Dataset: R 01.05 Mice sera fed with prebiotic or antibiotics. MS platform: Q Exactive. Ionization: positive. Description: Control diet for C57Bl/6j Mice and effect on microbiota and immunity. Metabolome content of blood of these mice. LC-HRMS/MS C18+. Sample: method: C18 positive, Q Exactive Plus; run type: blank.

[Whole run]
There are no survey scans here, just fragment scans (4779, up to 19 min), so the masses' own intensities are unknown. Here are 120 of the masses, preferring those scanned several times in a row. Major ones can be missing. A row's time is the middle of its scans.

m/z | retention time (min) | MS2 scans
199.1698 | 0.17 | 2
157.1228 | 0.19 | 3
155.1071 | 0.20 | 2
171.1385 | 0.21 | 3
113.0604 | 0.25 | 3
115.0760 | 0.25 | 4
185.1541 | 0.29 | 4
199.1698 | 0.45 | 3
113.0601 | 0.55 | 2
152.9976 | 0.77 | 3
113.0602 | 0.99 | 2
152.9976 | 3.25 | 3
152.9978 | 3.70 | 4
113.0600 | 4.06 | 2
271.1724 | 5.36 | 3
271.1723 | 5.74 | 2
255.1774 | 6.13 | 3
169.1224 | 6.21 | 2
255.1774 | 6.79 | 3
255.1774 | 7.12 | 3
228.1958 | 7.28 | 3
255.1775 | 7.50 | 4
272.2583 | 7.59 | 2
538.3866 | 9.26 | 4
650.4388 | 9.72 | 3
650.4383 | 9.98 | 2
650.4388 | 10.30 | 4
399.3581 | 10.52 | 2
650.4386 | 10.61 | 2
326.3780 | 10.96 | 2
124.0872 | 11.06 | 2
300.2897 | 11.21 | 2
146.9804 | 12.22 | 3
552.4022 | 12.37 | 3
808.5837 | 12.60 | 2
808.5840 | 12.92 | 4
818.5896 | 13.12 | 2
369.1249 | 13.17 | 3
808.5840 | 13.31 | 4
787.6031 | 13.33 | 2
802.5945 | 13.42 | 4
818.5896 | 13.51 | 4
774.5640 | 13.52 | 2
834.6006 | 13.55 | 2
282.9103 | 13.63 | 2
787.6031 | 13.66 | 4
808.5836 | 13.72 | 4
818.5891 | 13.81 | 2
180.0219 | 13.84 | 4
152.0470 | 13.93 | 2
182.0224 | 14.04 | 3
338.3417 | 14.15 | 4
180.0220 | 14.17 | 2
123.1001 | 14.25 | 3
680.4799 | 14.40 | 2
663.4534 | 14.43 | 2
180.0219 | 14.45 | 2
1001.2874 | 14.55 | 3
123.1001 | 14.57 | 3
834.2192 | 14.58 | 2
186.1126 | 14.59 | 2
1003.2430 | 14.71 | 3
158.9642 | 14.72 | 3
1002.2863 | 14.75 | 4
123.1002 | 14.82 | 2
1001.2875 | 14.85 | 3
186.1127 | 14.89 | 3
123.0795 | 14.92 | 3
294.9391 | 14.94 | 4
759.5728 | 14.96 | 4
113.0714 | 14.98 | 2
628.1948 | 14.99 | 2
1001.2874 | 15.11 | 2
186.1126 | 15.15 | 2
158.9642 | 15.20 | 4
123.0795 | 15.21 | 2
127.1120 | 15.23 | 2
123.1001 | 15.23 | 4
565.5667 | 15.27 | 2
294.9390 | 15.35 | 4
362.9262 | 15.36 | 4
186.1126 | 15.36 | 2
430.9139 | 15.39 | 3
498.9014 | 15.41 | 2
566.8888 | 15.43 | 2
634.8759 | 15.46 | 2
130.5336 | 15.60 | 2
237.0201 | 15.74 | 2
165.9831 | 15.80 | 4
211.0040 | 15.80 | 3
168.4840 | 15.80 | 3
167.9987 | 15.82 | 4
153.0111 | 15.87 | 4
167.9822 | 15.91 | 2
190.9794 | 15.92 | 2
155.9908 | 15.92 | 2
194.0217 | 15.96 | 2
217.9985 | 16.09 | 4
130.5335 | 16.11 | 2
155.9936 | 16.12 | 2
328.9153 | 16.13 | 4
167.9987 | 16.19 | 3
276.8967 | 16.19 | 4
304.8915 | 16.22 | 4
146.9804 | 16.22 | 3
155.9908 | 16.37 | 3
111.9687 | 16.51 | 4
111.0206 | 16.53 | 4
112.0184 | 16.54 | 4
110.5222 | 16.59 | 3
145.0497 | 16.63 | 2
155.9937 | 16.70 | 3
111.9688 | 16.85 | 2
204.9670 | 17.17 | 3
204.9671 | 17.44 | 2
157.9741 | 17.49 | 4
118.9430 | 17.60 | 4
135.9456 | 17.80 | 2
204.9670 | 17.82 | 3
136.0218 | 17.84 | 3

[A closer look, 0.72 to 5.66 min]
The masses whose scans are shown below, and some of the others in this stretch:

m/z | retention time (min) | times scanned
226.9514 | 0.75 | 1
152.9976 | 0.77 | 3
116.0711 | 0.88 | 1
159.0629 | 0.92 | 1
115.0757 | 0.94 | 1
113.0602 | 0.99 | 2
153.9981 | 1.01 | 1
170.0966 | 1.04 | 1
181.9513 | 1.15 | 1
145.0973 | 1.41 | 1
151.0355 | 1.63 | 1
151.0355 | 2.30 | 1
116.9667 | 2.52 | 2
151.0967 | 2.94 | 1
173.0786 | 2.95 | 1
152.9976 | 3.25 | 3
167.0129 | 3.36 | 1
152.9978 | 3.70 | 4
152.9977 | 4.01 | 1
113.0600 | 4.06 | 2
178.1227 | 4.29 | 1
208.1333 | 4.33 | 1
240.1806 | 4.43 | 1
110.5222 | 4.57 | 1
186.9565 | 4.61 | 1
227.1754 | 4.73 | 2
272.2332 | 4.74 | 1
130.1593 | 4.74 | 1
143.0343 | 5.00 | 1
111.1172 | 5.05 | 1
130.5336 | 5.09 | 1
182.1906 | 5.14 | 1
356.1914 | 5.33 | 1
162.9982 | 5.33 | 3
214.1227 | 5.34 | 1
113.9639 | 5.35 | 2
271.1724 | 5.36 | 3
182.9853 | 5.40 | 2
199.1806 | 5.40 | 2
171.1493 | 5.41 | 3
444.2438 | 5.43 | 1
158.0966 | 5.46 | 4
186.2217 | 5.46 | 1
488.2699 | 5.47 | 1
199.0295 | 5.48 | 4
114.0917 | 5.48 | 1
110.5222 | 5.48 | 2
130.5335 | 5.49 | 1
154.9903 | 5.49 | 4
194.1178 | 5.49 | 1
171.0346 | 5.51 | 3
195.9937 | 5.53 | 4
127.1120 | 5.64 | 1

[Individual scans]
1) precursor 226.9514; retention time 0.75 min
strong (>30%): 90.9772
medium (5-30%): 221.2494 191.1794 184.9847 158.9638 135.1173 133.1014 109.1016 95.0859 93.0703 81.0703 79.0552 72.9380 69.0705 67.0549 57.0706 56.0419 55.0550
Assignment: Unassigned.

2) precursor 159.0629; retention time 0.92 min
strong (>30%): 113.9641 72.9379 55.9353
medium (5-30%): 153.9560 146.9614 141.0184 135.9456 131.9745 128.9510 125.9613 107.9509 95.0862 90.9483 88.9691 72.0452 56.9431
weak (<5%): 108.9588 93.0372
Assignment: Unknown.

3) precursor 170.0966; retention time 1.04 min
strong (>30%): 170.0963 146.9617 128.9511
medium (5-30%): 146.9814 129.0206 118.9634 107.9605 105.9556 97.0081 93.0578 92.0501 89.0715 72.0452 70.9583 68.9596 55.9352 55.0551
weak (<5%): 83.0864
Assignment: Best ion formula, uncertain: C12H12N+. Some main peaks are unassigned, so the spectrum may be mixed.

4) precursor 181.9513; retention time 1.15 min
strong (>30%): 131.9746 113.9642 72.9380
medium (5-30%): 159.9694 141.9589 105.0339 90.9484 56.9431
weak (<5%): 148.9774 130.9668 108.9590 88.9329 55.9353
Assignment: Likely inorganic or metal-containing ion.

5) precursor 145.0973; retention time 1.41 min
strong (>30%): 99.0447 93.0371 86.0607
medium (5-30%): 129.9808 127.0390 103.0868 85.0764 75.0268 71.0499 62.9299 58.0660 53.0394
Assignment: C6H13N2O2+; most likely C6H12N2O2 as [M+H]+. No structure assigned.
Assigned peaks: 103.0868 C4H11N2O+; 99.0447 C5H7O2+; 86.0607 C4H8NO+; 85.0764 C4H9N2+; 71.0499 C4H7O+; 58.0660 C3H8N+; 53.0394 C4H5+
Chance of each structure for C6H12N2O2 [M+H]+: N,N'-Diacetylethylenediamine, CC(=O)NCCNC(C)=O 0.29; none of these 0.71

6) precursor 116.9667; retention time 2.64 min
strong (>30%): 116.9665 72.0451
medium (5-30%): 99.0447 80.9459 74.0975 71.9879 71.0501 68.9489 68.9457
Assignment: Losses from the precursor: 2 H2O to 80.9459.

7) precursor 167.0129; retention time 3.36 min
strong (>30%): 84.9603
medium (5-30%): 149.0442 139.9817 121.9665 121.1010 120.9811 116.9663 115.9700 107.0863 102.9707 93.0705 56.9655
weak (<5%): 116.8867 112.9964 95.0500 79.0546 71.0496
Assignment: Likely inorganic or metal-containing ion.

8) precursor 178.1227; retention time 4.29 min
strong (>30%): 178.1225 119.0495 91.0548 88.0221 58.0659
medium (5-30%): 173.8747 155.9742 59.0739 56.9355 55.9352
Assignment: The ion is C11H16NO+.
Assigned peaks: 178.1225 precursor; 119.0495 C8H7O+; 91.0548 C7H7+; 58.0659 C3H8N+
Chance of each structure for C11H16NO [M]+: trimethyl(phenacyl)azanium, C[N+](C)(C)CC(=O)c1ccccc1 0.52; none of these 0.48

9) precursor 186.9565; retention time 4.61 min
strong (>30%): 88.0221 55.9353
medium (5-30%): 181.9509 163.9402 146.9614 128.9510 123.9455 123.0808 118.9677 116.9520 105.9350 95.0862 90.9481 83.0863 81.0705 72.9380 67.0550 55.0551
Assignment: Likely inorganic or metal-containing ion.

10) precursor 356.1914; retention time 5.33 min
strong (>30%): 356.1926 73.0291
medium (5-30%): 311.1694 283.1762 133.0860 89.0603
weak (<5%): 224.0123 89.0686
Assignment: C14H30NO9+; most likely C14H26O9 as [M+NH4]+. No structure assigned.
Assigned peaks: 356.1926 precursor; 283.1762 C12H27O7+; 133.0860 C6H13O3+; 89.0603 C4H9O2+; 73.0291 C3H5O2+
Chance of each structure for C14H26O9 [M+NH4]+: O=C(O)CCOCCOCCOCCOCCOCCC(=O)O 0.19; O=COCCOCCOCCOCCOCCOCCOC=O (in silico) 0.14; none of these 0.67

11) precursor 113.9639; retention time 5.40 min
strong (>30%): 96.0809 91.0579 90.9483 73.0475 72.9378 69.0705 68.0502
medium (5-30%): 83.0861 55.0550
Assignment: Probably not a sample metabolite as such: iron adduct ion, FeC2H4NO+. This scan alone may not settle the call.

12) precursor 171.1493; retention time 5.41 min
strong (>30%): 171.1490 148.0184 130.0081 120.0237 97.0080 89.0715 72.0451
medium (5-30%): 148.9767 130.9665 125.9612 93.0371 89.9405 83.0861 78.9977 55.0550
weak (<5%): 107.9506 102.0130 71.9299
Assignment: C9H19N2O+; most likely C9H18N2O as [M+H]+. No structure assigned.

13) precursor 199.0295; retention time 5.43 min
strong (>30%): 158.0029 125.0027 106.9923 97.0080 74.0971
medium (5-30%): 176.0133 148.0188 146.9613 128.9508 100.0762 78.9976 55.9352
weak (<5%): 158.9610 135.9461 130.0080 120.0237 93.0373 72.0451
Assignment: Unassigned.

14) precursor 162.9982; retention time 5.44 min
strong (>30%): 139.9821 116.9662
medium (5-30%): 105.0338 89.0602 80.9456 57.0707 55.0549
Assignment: Likely inorganic or metal-containing ion.

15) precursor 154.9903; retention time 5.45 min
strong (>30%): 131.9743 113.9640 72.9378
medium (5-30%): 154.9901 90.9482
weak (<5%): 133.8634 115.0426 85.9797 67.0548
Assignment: Likely inorganic or metal-containing ion.

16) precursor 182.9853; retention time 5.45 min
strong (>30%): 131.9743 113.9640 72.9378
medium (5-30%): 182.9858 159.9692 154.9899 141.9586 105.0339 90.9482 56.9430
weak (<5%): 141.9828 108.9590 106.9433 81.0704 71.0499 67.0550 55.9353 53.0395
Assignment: Likely inorganic or metal-containing ion.

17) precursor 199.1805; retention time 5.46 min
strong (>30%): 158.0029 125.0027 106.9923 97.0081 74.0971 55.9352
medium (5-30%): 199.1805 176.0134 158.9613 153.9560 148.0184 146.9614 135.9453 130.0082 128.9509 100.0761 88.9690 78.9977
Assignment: Best ion formula, uncertain: C11H23N2O+. This scan alone may not settle the call. Some main peaks are unassigned, so the spectrum may be mixed.

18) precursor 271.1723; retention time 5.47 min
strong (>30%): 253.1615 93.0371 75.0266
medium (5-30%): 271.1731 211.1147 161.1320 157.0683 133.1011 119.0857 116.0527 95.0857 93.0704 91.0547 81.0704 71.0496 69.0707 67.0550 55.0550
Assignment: No confident match or formula.

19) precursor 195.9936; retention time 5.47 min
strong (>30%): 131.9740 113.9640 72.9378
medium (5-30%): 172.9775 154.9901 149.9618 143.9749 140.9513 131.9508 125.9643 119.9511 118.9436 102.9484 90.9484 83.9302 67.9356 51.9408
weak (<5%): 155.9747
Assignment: Likely inorganic or metal-containing ion.

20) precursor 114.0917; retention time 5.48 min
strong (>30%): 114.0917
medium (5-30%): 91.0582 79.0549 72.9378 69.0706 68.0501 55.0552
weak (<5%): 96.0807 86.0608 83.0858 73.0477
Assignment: C6H12NO+; most likely C6H11NO as [M+H]+. No structure assigned.

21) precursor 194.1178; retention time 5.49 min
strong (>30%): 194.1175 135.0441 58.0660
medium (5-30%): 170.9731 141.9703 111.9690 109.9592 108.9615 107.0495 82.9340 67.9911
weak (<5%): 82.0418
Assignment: The ion is C11H16NO2+. This scan alone may not settle the call.
Assigned peaks: 194.1175 precursor; 135.0441 C8H7O2+; 107.0495 C7H7O+; 58.0660 C3H8N+

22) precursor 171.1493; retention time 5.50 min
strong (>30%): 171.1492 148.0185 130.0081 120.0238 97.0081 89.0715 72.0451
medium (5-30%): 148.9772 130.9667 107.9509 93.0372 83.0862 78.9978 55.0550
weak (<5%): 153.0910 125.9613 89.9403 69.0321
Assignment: C9H19N2O+; most likely C9H18N2O as [M+H]+. No structure assigned.

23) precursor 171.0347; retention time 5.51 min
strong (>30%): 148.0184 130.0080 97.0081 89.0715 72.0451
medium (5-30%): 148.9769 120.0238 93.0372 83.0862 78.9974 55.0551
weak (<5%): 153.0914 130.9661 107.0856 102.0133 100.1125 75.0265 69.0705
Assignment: Unknown.

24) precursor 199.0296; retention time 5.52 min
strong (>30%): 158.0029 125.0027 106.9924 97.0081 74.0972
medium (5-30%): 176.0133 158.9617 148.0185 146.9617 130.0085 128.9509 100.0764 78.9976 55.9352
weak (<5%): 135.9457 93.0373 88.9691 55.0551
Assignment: No confident match or formula.

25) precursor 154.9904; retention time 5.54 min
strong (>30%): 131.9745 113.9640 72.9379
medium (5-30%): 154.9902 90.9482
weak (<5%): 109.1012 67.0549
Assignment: Likely inorganic or metal-containing ion.

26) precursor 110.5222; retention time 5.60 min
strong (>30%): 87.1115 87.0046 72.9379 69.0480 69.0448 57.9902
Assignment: Likely inorganic or metal-containing ion. This scan alone may not settle the call.

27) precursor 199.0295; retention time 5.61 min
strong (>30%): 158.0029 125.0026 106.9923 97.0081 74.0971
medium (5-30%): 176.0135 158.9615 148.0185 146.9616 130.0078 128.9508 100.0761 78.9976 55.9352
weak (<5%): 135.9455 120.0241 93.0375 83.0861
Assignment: No annotation.

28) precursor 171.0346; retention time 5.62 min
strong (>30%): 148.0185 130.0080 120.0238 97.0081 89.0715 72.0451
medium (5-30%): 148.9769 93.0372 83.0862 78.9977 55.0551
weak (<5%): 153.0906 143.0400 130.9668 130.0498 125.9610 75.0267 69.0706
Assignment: No confident match or formula.

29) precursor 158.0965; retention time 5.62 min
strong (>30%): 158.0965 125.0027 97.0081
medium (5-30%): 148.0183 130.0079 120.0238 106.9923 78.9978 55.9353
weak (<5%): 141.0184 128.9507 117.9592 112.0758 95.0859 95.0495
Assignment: Best ion formula, uncertain: C11H12N+. May be an in-source fragment. Some main peaks are unassigned, so the spectrum may be mixed.

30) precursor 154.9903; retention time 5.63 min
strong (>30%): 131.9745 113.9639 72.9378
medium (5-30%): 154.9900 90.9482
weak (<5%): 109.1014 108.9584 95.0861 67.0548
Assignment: Likely inorganic or metal-containing ion.

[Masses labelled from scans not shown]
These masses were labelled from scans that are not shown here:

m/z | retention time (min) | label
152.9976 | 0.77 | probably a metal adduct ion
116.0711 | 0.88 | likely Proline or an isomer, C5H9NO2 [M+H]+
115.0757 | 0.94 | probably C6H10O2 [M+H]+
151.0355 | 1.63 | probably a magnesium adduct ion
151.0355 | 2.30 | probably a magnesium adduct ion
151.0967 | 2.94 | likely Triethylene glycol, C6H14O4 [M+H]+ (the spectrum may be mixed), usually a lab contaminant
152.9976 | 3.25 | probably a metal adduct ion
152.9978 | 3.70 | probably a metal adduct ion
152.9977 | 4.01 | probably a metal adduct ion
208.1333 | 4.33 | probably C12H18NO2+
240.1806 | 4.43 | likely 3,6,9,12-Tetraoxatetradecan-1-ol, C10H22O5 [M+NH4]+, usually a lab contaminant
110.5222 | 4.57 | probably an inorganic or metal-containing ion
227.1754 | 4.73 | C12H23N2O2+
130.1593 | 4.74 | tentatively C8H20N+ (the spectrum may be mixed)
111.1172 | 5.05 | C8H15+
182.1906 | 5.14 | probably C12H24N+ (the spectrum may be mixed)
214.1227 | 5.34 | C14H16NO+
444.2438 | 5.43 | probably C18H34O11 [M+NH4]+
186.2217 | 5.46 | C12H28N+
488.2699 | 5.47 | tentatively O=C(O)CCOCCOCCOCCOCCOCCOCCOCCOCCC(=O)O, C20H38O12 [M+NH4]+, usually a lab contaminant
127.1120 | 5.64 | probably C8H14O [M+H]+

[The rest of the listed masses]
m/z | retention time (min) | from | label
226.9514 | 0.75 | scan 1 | unassigned
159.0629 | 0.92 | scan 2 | unassigned
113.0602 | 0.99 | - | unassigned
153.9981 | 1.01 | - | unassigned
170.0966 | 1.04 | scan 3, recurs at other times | tentatively C12H12N+ (the spectrum may be mixed) (perhaps background, or a peak's tail)
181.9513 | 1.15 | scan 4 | probably an inorganic or metal-containing ion
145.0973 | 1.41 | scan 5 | probably C6H12N2O2 [M+H]+
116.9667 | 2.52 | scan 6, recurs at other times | unassigned (perhaps background, or a peak's tail)
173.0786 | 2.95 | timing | probably [M+Na]+ of the molecule that gives 151.0967 (likely Triethylene glycol), usually a lab contaminant
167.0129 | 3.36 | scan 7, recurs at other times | probably an inorganic or metal-containing ion (perhaps background, or a peak's tail)
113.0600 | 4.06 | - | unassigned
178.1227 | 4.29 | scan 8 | C11H16NO+
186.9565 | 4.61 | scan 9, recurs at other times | probably an inorganic or metal-containing ion (perhaps background, or a peak's tail)
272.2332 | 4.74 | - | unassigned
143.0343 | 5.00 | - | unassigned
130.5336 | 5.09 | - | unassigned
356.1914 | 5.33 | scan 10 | probably C14H26O9 [M+NH4]+
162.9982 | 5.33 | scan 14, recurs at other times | probably an inorganic or metal-containing ion (perhaps background, or a peak's tail)
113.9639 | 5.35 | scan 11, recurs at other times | probably an iron adduct ion (perhaps background, or a peak's tail)
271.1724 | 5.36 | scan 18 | unassigned
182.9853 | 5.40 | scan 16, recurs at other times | probably an inorganic or metal-containing ion (perhaps background, or a peak's tail)
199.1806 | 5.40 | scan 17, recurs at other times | tentatively C11H23N2O+ (the spectrum may be mixed) (perhaps background, or a peak's tail)
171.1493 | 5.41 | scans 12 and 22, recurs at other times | probably C9H18N2O [M+H]+ (perhaps background, or a peak's tail)
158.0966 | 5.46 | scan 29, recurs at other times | tentatively C11H12N+ (the spectrum may be mixed) (perhaps background, or a peak's tail)
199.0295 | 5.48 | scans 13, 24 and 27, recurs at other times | unassigned (perhaps background, or a peak's tail)
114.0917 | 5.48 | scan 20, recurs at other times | probably C6H11NO [M+H]+ (perhaps background, or a peak's tail)
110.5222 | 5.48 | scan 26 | probably an inorganic or metal-containing ion
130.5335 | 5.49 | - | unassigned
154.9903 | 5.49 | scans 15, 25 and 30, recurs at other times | probably an inorganic or metal-containing ion (perhaps background, or a peak's tail)
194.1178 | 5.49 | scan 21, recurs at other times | probably C11H16NO2+ (perhaps background, or a peak's tail)
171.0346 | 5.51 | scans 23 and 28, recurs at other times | unassigned (perhaps background, or a peak's tail)
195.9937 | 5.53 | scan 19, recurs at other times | probably an inorganic or metal-containing ion (perhaps background, or a peak's tail)

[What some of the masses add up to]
- At 2.94 min, 2 masses probably come from one molecule, likely Triethylene glycol (C6H14O4), usually a lab contaminant: 151.0967 [M+H]+ and 173.0786 [M+Na]+.